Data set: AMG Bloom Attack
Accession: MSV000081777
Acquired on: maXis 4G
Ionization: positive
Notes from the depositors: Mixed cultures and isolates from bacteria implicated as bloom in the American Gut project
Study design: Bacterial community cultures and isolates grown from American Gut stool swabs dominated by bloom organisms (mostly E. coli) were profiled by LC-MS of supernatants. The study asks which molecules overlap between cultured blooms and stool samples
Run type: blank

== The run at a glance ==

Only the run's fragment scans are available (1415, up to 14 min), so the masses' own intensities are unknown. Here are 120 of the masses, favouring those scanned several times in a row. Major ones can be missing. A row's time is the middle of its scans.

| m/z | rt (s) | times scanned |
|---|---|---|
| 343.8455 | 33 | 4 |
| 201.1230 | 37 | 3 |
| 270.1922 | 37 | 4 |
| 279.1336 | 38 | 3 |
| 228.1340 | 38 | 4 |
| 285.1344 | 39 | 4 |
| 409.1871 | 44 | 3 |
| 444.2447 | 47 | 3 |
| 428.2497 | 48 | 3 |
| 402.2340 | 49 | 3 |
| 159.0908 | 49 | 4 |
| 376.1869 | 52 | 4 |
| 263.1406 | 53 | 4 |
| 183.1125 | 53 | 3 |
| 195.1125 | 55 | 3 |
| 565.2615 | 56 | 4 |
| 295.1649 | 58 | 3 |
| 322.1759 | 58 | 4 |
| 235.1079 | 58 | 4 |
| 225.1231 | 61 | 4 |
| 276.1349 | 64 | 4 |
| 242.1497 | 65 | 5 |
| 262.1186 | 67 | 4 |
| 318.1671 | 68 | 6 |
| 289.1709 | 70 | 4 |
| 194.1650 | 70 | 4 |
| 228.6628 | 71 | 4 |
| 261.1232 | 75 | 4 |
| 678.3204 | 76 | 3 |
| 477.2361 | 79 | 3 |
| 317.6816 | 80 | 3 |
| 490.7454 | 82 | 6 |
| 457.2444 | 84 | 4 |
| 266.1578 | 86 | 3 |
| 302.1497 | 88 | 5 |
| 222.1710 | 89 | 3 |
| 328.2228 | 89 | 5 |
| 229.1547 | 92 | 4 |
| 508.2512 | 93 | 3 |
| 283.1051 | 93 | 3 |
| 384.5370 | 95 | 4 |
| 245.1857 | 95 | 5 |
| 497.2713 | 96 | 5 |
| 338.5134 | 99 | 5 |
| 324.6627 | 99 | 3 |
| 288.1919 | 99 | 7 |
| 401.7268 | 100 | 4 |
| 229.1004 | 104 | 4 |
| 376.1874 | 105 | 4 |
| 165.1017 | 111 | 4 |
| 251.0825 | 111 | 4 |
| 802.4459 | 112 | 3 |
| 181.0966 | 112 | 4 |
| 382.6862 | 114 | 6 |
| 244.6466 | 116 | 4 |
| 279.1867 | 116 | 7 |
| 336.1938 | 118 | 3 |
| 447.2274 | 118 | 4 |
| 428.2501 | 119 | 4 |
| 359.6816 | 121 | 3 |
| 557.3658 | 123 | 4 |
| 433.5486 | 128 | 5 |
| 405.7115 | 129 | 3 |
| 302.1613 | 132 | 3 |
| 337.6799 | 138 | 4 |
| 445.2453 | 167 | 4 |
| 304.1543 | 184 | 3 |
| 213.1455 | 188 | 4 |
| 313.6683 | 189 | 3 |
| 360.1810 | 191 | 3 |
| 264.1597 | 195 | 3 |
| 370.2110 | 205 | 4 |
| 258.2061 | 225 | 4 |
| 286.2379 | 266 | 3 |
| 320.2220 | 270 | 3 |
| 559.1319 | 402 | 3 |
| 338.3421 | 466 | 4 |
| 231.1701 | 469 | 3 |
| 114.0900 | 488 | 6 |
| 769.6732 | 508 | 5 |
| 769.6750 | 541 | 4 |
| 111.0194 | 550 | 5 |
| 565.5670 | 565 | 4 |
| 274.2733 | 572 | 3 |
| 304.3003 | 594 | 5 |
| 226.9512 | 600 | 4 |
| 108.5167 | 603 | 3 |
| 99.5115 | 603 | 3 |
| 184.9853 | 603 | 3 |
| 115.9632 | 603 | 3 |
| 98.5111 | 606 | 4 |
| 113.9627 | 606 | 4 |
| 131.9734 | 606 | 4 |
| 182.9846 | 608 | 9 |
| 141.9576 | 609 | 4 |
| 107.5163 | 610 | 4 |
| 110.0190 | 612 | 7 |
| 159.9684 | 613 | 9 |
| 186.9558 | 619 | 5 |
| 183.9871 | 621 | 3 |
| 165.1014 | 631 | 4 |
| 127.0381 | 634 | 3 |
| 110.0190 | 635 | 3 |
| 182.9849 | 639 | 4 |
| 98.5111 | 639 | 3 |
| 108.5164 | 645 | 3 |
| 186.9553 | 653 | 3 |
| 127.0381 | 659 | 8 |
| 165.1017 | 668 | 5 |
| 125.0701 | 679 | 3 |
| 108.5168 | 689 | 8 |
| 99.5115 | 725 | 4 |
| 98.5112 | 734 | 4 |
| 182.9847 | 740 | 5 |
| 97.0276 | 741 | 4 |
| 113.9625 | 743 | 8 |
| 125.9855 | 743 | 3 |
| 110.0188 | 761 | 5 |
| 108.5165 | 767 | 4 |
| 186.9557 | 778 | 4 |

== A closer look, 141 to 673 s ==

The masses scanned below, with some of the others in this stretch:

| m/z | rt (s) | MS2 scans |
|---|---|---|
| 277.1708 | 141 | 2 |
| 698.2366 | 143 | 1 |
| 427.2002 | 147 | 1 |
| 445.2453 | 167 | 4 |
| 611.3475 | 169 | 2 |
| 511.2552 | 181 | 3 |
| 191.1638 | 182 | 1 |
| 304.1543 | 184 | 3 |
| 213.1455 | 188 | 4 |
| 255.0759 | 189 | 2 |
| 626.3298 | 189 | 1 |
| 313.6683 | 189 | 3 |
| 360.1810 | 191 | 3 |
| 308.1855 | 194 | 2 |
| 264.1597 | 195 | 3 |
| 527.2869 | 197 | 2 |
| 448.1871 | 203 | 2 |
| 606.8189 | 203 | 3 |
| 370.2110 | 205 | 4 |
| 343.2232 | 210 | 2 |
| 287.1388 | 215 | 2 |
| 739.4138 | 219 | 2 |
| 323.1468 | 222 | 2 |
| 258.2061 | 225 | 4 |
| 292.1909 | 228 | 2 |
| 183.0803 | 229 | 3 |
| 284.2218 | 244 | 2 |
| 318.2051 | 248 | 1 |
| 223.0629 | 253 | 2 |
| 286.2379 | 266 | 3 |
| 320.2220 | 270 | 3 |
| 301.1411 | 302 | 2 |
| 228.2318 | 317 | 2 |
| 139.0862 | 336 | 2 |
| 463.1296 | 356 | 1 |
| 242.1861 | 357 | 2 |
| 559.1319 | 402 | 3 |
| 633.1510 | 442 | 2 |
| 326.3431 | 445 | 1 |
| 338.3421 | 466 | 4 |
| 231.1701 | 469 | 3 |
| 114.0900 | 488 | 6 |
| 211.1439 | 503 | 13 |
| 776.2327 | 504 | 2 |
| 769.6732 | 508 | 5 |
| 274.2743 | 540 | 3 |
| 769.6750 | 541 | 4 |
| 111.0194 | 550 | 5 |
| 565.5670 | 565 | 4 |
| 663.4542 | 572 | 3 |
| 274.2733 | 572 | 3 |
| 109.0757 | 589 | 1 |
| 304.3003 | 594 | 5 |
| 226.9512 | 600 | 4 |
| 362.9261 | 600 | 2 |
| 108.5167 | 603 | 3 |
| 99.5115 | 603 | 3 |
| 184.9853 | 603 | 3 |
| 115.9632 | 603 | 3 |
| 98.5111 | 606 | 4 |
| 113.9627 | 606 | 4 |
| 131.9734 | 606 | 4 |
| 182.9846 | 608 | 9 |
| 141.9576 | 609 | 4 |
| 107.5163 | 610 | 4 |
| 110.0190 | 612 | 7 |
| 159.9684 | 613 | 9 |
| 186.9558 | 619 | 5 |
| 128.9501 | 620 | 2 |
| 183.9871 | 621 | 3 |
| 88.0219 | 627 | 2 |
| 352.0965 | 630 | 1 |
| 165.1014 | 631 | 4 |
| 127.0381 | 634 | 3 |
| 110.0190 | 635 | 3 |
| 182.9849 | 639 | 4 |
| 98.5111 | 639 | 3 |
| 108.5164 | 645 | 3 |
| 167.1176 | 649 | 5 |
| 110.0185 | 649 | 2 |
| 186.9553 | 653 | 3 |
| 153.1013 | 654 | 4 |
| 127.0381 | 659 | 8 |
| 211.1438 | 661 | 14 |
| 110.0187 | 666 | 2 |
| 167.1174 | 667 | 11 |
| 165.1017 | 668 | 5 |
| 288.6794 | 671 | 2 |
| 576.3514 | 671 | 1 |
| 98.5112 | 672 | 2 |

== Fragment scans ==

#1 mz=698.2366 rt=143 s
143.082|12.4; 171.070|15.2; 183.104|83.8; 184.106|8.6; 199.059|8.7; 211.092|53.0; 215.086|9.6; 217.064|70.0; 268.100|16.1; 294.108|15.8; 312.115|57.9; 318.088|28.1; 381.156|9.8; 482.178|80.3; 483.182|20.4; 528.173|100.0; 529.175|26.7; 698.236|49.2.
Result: Candidate ion formulas, none certain: C34H40N3O11S+, score 0.18.

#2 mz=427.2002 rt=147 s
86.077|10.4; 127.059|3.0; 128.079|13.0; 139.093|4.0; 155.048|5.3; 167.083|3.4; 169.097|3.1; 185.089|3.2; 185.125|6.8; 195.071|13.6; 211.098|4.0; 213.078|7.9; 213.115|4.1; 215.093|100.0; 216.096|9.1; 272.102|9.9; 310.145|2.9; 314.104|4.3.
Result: Tentative composition C22H28ClN6O+. Confidence 0.60.
Annotated peaks:
  314.104 C17H17ClN3O+ (loss of C5H11N3)
  215.093 C10H16ClN2O+
  213.115 C11H18ClN2+
  213.078 C10H14ClN2O+
  155.048 C11H7O+

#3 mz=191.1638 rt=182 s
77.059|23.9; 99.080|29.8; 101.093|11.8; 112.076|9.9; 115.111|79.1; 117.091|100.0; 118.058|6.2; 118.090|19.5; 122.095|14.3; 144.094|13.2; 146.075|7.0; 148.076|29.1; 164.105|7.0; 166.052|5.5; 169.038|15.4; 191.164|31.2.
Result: C10H23O3+; most likely C10H22O3 as [M+H]+. No structure assigned. Confidence 0.90.
Annotated peaks:
  191.164 C10H23O3+ precursor
  117.091 C6H13O2+ (loss of C4H10O)
  115.111 C7H15O+ (loss of C3H8O2)
  99.080 C6H11O+
  77.059 C3H9O2+ (loss of C7H14O)

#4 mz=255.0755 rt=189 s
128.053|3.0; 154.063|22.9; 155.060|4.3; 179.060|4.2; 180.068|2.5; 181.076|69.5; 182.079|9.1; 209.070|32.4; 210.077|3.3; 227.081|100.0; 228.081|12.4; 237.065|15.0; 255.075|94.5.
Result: C14H11N2O3+; most likely C14H10N2O3 as [M+H]+. No structure assigned. Confidence 0.99.
Structure candidates for C14H10N2O3 [M+H]+, most likely first:
  15% 9H-Pyrido(3,4-b)indole-3-carboxylic acid, 1-acetyl-, CC(=O)c1nc(C(=O)O)cc2c1[nH]c1ccccc12
  10% O=C(O)c1cc2c([nH]c3ccccc32)c(C=CO)n1 (in silico)
  75% not listed
Annotated peaks:
  255.075 C14H11N2O3+ precursor
  237.065 C14H9N2O2+ (loss of H2O)
  227.081 C13H11N2O2+ (loss of CO)
  209.070 C13H9N2O+ (loss of CH2O2)
  181.076 C12H9N2+ (loss of C2H2O3)
  179.060 C12H7N2+ (loss of C2H4O3)
  155.060 C10H7N2+ (loss of C4H4O3)

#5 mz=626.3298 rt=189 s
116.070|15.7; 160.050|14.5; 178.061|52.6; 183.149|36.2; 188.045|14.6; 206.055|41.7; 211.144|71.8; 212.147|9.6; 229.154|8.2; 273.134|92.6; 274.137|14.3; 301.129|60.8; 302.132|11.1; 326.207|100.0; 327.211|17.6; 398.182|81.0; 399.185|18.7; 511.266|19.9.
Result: C31H44N7O7+; most likely C31H43N7O7 as [M+H]+. No structure assigned. Confidence 0.96. Class: Carboxylic acids and derivatives.
Annotated peaks:
  398.182 C22H26N2O5+•
  326.207 C17H24N7+
  273.134 C16H19NO3+•
  229.154 C11H21N2O3+
  211.144 C11H19N2O2+
  206.055 C9H8N3O3+
  188.045 C9H6N3O2+
  183.149 C10H19N2O+
  178.061 C8H8N3O2+
  160.050 C8H6N3O+
  116.070 C5H10NO2+

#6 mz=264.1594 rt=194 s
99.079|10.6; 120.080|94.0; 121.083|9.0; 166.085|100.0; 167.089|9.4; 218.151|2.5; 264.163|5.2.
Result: Neutral formula C15H21NO3 ([M+H]+); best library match Phe-C6:0, SMILES CCCCCC(=O)NC(Cc1ccccc1)C(=O)O.
Annotated peaks:
  166.085 C9H12NO2+ (*NC(Cc1ccccc1)C(=O)O)
  120.080 C8H10N+ phenylalanine immonium
  99.079 C6H11O+ (*C(=O)CCCCC)

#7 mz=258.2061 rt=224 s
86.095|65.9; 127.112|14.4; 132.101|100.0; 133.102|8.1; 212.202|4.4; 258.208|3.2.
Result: C14H28NO3+; most likely C14H27NO3 as [M+H]+. No structure assigned. Confidence 1.00.
Structure candidates for C14H27NO3 [M+H]+, most likely first:
  14% Leu-C8:0, CCCCCCCC(=O)NC(CC(C)C)C(=O)O
  6% 3-methyl-2-(octanoylamino)pentanoic acid, CCCCCCCC(=O)NC(C(=O)O)C(C)CC (in silico)
  80% not listed
Annotated peaks:
  132.101 C6H14NO2+ (loss of C8H14O)
  86.095 C5H12N+ (loss of C9H16O3)

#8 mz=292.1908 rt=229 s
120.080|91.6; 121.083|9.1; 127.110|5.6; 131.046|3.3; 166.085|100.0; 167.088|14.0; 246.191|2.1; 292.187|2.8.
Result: Neutral formula C17H25NO3 ([M+H]+); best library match Phe-C8:0, SMILES N(C(=O)CCCCCCC)C(Cc1ccccc1)C(=O)O.
Annotated peaks:
  292.187 C17H26NO3+ precursor
  166.085 C9H12NO2+ (*NC(Cc1ccccc1)C(=O)O)
  127.110 C8H15O+ (*C(=O)CCCCCCC)
  120.080 C8H10N+ phenylalanine immonium

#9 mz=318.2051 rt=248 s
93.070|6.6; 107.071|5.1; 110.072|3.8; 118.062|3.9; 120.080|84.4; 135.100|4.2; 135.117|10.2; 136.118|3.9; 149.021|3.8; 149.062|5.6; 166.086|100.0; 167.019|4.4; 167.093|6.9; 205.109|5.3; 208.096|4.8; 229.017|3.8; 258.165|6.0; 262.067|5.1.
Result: The ion is C19H28NO3+. Confidence 1.00. Class: Carboxylic acids and derivatives.
Annotated peaks:
  208.096 C11H14NO3+ (loss of C8H14)
  166.086 C9H12NO2+ (loss of C10H16O)
  135.117 C10H15+ (loss of C9H13NO3)
  135.100 C6H15O3+ (loss of C13H13N)
  120.080 C8H10N+ (loss of C11H18O3)
  93.070 C7H9+

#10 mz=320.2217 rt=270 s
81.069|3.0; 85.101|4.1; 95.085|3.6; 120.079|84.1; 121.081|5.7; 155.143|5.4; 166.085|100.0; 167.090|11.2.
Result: Phe-C10:0, C19H29NO3, [M+H]+, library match (level 2). SMILES CCCCCCCCCC(=O)NC(Cc1ccccc1)C(=O)O.
Annotated peaks:
  166.085 C9H12NO2+ (*NC(Cc1ccccc1)C(=O)O)
  155.143 C10H19O+ (*C(=O)CCCCCCCCC)
  120.079 C8H10N+ phenylalanine immonium
  95.085 C7H11+
  85.101 C6H13+
  81.069 C6H9+

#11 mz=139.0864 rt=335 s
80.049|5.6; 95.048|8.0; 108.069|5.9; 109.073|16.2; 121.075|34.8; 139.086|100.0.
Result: C7H11N2O+; most likely C7H10N2O as [M+H]+. No structure assigned. Confidence 0.94.
Structure candidates for C7H10N2O [M+H]+, most likely first:
  16% (5-cyclopropyl-1H-imidazol-2-yl)methanol, OCc1ncc(C2CC2)[nH]1
  10% CCc1cncc(CO)n1 (in silico)
  8% 2-(6-methylpyrazin-2-yl)ethanol, Cc1cncc(CCO)n1
  66% not listed
Annotated peaks:
  139.086 C7H11N2O+ precursor
  121.075 C7H9N2+ (loss of H2O)
  95.048 C6H7O+ (loss of CH4N2)
  80.049 C5H6N+ (loss of C2H5NO)

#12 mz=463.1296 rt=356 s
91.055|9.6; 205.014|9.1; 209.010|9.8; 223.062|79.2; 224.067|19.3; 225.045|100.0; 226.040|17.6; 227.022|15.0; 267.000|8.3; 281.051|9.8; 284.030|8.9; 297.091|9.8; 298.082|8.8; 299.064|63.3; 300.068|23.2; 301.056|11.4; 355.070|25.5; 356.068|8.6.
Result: Reads as siloxane background ion. Confidence 1.00.

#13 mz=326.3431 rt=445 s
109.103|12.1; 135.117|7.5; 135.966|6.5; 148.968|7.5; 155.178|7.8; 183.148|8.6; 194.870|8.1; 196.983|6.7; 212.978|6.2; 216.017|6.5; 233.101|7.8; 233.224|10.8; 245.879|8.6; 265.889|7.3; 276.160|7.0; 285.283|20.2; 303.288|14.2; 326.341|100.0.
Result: No annotation.

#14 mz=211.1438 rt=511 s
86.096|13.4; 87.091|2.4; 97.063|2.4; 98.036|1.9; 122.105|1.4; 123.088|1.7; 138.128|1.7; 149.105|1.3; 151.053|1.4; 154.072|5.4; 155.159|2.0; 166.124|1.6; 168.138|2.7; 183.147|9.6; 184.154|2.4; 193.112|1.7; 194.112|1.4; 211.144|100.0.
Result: The ion is C11H19N2O2+. Confidence 1.00. Class: Carboxylic acids and derivatives.
Structure candidates for C11H18N2O2 [M+H]+, most likely first:
  19% Cyclo(proline-leucine), CC(C)CC1NC(=O)C2CCCN2C1=O
  8% CCCCC1NC(=O)C2CCCN2C1=O
  73% not listed
Annotated peaks:
  211.144 C11H19N2O2+ precursor
  183.147 C10H19N2O+ (loss of CO)
  168.138 C10H18NO+ (loss of HNCO)
  154.072 C7H10N2O2+•
  87.091 C4H11N2+ (loss of C7H8O2)
  86.096 C5H12N+ (loss of C6H7NO2)

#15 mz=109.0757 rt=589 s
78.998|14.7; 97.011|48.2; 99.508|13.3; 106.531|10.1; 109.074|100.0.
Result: C6H9N2+; most likely C6H8N2 as [M+H]+. No structure assigned.

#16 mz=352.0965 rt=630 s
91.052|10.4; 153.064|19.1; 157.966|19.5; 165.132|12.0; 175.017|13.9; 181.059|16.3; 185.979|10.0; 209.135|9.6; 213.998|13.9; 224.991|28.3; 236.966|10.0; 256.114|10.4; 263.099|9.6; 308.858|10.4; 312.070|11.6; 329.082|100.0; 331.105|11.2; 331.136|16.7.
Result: Unassigned.

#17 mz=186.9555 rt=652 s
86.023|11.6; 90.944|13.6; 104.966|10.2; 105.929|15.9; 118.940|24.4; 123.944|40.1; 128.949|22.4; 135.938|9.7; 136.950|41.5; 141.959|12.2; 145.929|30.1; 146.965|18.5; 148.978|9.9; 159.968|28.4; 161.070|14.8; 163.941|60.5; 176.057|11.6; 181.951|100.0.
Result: Reads as inorganic or metal-containing ion. Confidence 0.65.

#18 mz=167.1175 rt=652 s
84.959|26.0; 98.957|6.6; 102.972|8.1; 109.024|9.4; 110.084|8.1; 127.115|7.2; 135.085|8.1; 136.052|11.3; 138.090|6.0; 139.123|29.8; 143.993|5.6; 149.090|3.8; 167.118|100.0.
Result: Tentative composition C9H15N2O+.

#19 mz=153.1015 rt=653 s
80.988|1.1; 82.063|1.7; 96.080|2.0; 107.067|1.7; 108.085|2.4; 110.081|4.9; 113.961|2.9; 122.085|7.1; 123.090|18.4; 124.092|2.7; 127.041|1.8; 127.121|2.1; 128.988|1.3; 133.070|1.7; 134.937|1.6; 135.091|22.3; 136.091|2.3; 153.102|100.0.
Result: C8H13N2O+; most likely C8H12N2O as [M+H]+. No structure assigned. A better scan would help confirm this. Confidence 0.76.
Annotated peaks:
  153.102 C8H13N2O+ precursor
  135.091 C8H11N2+ (loss of H2O)
  123.090 C7H11N2+ (loss of CH2O)
  96.080 C6H10N+ (loss of C2H3NO)

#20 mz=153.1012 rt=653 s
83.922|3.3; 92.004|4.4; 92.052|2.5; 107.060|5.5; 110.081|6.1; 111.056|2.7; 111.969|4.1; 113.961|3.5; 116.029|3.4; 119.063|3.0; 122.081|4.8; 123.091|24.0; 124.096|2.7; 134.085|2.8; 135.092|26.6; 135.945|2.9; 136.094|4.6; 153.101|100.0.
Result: Neutral losses: CH2O to 123.091, C2H6O to 107.060. Fragments with one fitting formula: 123.091 C7H11N2+, 107.060 C6H7N2+.

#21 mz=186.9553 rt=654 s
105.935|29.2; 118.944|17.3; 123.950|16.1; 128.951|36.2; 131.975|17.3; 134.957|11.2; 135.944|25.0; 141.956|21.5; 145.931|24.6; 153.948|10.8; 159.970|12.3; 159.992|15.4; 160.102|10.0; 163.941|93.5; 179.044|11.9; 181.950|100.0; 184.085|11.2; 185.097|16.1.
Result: Reads as inorganic or metal-containing ion. Confidence 0.65.

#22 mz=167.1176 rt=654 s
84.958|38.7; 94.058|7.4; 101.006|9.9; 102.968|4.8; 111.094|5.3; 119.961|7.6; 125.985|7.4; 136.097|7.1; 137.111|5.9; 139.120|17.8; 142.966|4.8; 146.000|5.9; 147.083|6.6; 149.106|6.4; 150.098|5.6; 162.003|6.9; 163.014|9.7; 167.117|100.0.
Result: The ion is C9H15N2O+. A better scan would help confirm this.

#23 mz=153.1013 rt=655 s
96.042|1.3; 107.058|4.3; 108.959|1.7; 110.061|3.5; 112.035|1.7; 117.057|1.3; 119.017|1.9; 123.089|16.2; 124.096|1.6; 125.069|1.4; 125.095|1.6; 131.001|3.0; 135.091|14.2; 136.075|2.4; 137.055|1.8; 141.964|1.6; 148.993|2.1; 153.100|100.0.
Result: The ion is C8H13N2O+. A better scan would help confirm this.

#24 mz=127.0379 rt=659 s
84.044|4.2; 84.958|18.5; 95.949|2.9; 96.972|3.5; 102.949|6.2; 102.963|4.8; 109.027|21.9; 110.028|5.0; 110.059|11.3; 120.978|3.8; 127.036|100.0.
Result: Reads as inorganic or metal-containing ion. A better scan would help confirm this. Confidence 0.76.

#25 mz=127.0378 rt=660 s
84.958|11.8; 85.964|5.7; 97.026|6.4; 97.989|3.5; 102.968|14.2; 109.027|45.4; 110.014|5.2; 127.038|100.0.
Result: Reads as inorganic or metal-containing ion. A better scan would help confirm this. Confidence 0.70.

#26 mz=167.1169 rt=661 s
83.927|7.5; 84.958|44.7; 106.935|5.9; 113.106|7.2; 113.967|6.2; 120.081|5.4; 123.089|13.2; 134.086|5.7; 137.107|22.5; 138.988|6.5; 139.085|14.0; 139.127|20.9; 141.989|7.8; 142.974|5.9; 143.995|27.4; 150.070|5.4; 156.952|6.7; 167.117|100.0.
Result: Tentative composition C9H15N2O+. A better scan would help confirm this.

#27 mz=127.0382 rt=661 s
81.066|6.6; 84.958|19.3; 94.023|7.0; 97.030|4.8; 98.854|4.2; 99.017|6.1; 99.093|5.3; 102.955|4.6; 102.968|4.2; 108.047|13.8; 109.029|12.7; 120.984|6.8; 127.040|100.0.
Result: Tentative composition C6H7O3+. A better scan would help confirm this.

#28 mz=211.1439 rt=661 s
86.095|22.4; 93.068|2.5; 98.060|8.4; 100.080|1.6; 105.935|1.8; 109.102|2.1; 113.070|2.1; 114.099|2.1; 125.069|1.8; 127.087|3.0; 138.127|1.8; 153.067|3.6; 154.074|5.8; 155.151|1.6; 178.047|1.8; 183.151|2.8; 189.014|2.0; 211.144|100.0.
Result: [M+H]+ of C11H18N2O2; a weak lead is Cyclo(proline-leucine), CC(C)CC1NC(=O)C2CCCN2C1=O or something close to it. Confidence 0.55.
Structure candidates for C11H18N2O2 [M+H]+, most likely first:
  25% Cyclo(proline-leucine), CC(C)CC1NC(=O)C2CCCN2C1=O
  5% CCCCC1NC(=O)C2CCCN2C1=O
  70% not listed
Annotated peaks:
  211.144 C11H19N2O2+ precursor
  138.127 C9H16N+ (loss of C2H3NO2)
  127.087 C6H11N2O+ (loss of C5H8O)
  113.070 C5H9N2O+ (loss of C6H10O)
  98.060 C5H8NO+ (loss of C6H11NO)
  93.068 C7H9+ (loss of C4H10N2O2)
  86.095 C5H12N+ (loss of C6H7NO2)

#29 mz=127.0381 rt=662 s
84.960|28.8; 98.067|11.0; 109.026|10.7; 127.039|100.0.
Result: Reads as inorganic or metal-containing ion. A better scan would help confirm this. Confidence 0.78.

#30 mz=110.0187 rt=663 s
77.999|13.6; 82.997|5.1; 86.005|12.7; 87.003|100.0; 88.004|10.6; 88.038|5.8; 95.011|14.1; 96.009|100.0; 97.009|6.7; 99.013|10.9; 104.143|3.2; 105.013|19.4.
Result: Reads as inorganic or metal-containing ion. Confidence 0.81.

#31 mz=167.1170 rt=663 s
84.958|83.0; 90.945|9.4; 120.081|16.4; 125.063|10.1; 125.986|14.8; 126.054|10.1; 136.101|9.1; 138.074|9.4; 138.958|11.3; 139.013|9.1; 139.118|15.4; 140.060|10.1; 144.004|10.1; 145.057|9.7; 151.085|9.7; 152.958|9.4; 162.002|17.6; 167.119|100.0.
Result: Unassigned.

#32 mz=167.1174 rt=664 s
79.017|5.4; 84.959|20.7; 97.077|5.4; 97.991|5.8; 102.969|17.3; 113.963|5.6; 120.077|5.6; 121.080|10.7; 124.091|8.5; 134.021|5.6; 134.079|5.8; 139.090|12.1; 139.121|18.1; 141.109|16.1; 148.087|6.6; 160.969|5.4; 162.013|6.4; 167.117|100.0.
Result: Tentative composition C9H15N2O+. A better scan would help confirm this.

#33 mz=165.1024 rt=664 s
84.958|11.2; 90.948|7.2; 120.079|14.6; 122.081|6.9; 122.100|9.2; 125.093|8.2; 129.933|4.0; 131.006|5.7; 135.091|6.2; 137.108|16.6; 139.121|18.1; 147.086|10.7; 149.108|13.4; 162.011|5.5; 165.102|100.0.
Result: Tentative composition C9H13N2O+. A better scan would help confirm this.

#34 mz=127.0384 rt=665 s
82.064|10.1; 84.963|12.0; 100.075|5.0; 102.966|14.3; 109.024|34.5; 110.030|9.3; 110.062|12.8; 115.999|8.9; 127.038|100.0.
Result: Tentative composition C6H7O3+. A better scan would help confirm this.

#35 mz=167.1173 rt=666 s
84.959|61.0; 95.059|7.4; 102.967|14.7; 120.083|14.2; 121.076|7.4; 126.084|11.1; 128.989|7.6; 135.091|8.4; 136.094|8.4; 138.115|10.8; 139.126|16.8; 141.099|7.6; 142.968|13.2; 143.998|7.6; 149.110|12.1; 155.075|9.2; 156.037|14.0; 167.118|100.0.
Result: Tentative composition C9H15N2O+. A better scan would help confirm this.

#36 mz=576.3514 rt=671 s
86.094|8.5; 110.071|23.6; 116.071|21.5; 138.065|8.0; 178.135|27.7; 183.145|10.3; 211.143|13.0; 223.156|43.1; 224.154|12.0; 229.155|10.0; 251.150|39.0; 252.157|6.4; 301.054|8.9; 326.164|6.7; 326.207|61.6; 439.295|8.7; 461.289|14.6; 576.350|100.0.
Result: C28H46N7O6+; most likely C28H45N7O6 as [M+H]+. No structure assigned. Confidence 0.93.
Structure candidates for C28H45N7O6 [M+H]+, most likely first:
  13% CC(C)CC(NC(=O)C1CCCN1C(=O)C(CC(C)C)NC(=O)C(N)Cc1cnc[nH]1)C(=O)N1CCCC1C(=O)O
  4% CCC(C)C(NC(=O)C1CCCN1C(=O)C(NC(=O)C(N)Cc1cnc[nH]1)C(C)CC)C(=O)N1CCCC1C(=O)O (in silico)
  3% CCC(C)C(NC(=O)C(N)Cc1cnc[nH]1)C(=O)N1CCCC1C(=O)NC(CC(C)C)C(=O)N1CCCC1C(=O)O (in silico)
  80% not listed
Annotated peaks:
  576.350 C28H46N7O6+ precursor
  326.207 C17H24N7+
  301.054 C13H9N4O5+
  252.157 C14H22NO3+
  251.150 C14H21NO3+•
  229.155 C14H19N3+•
  224.154 C17H20+•
  223.156 C13H21NO2+•
  211.143 C11H19N2O2+
  178.135 C12H18O+•
  138.065 C6H8N3O+
  110.071 C5H8N3+

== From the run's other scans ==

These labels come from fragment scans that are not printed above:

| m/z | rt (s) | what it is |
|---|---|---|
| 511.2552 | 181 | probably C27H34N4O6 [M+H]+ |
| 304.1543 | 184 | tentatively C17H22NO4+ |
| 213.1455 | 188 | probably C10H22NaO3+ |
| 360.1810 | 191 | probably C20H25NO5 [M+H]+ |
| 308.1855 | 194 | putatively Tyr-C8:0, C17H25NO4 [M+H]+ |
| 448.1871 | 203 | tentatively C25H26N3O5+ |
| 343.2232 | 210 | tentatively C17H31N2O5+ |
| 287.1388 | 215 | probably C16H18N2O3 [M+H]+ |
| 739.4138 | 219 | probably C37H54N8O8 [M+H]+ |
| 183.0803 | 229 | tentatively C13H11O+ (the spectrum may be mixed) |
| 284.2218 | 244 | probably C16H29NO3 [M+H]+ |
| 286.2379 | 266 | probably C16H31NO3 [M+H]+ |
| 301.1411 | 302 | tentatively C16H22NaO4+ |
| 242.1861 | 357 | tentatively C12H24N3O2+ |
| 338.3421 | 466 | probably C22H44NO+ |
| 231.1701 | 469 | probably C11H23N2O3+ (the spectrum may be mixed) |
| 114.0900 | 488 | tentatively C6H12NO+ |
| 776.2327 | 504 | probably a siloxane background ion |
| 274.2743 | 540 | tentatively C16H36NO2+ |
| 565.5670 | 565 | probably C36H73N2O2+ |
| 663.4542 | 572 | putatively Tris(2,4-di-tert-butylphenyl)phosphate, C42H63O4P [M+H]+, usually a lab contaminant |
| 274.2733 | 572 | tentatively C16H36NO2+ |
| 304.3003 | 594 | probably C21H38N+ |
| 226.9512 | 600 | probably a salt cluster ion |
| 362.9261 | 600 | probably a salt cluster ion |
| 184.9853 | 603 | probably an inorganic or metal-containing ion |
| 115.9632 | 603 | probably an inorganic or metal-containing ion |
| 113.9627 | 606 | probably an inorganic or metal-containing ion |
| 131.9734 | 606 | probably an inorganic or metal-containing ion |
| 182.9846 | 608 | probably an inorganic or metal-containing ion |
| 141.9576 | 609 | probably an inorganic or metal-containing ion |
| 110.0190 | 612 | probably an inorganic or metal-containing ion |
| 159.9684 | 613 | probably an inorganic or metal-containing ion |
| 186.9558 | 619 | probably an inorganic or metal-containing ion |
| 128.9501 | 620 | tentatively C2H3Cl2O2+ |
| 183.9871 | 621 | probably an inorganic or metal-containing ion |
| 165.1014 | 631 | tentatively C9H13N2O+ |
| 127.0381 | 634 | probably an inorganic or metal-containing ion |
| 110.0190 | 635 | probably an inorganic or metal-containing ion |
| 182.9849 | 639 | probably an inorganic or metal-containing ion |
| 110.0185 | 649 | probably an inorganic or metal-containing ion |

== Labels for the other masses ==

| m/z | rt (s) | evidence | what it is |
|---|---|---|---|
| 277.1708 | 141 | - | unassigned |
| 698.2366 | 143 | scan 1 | unassigned |
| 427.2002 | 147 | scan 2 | tentatively C22H28ClN6O+ |
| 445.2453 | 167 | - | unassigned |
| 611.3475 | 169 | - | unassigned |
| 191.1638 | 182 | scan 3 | probably C10H22O3 [M+H]+ |
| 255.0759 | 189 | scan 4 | probably C14H10N2O3 [M+H]+ |
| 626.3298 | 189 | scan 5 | probably C31H43N7O7 [M+H]+ |
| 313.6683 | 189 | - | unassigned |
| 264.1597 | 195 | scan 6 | putatively Phe-C6:0, C15H21NO3 [M+H]+ |
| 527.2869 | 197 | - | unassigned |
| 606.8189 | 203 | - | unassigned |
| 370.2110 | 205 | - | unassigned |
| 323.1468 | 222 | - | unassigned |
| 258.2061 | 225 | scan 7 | probably C14H27NO3 [M+H]+ |
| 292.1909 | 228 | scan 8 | putatively Phe-C8:0, C17H25NO3 [M+H]+ |
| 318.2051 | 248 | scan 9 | C19H28NO3+ |
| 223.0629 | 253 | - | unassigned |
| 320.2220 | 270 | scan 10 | putatively Phe-C10:0, C19H29NO3 [M+H]+ |
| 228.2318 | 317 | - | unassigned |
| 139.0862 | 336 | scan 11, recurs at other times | probably C7H10N2O [M+H]+ (perhaps background, or a peak's tail) |
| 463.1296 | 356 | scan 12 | probably a siloxane background ion |
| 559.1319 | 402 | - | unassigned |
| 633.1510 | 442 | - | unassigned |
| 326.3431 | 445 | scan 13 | unassigned |
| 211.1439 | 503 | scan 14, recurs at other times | C11H19N2O2+ (perhaps background, or a peak's tail) |
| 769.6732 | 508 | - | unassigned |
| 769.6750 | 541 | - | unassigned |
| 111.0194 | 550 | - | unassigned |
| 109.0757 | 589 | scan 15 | probably C6H8N2 [M+H]+ |
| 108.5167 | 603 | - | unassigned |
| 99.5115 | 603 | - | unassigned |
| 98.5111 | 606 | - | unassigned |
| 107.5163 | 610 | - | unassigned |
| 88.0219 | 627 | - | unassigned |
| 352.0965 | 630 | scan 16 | unassigned |
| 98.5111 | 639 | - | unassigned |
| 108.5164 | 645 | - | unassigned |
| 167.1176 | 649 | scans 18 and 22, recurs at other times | tentatively C9H15N2O+ (perhaps background, or a peak's tail) |
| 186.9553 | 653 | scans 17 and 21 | probably an inorganic or metal-containing ion |
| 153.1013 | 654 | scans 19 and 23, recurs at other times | probably C8H12N2O [M+H]+ (perhaps background, or a peak's tail) |
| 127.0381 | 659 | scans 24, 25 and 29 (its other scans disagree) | probably an inorganic or metal-containing ion |
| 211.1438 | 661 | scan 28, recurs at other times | tentatively Cyclo(proline-leucine) or an isomer, C11H18N2O2 [M+H]+ (perhaps background, or a peak's tail) |
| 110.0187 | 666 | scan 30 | probably an inorganic or metal-containing ion |
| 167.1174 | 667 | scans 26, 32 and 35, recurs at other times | tentatively C9H15N2O+ (perhaps background, or a peak's tail) |
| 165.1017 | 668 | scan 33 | tentatively C9H13N2O+ |
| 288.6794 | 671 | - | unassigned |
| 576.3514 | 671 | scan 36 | probably C28H45N7O6 [M+H]+ |
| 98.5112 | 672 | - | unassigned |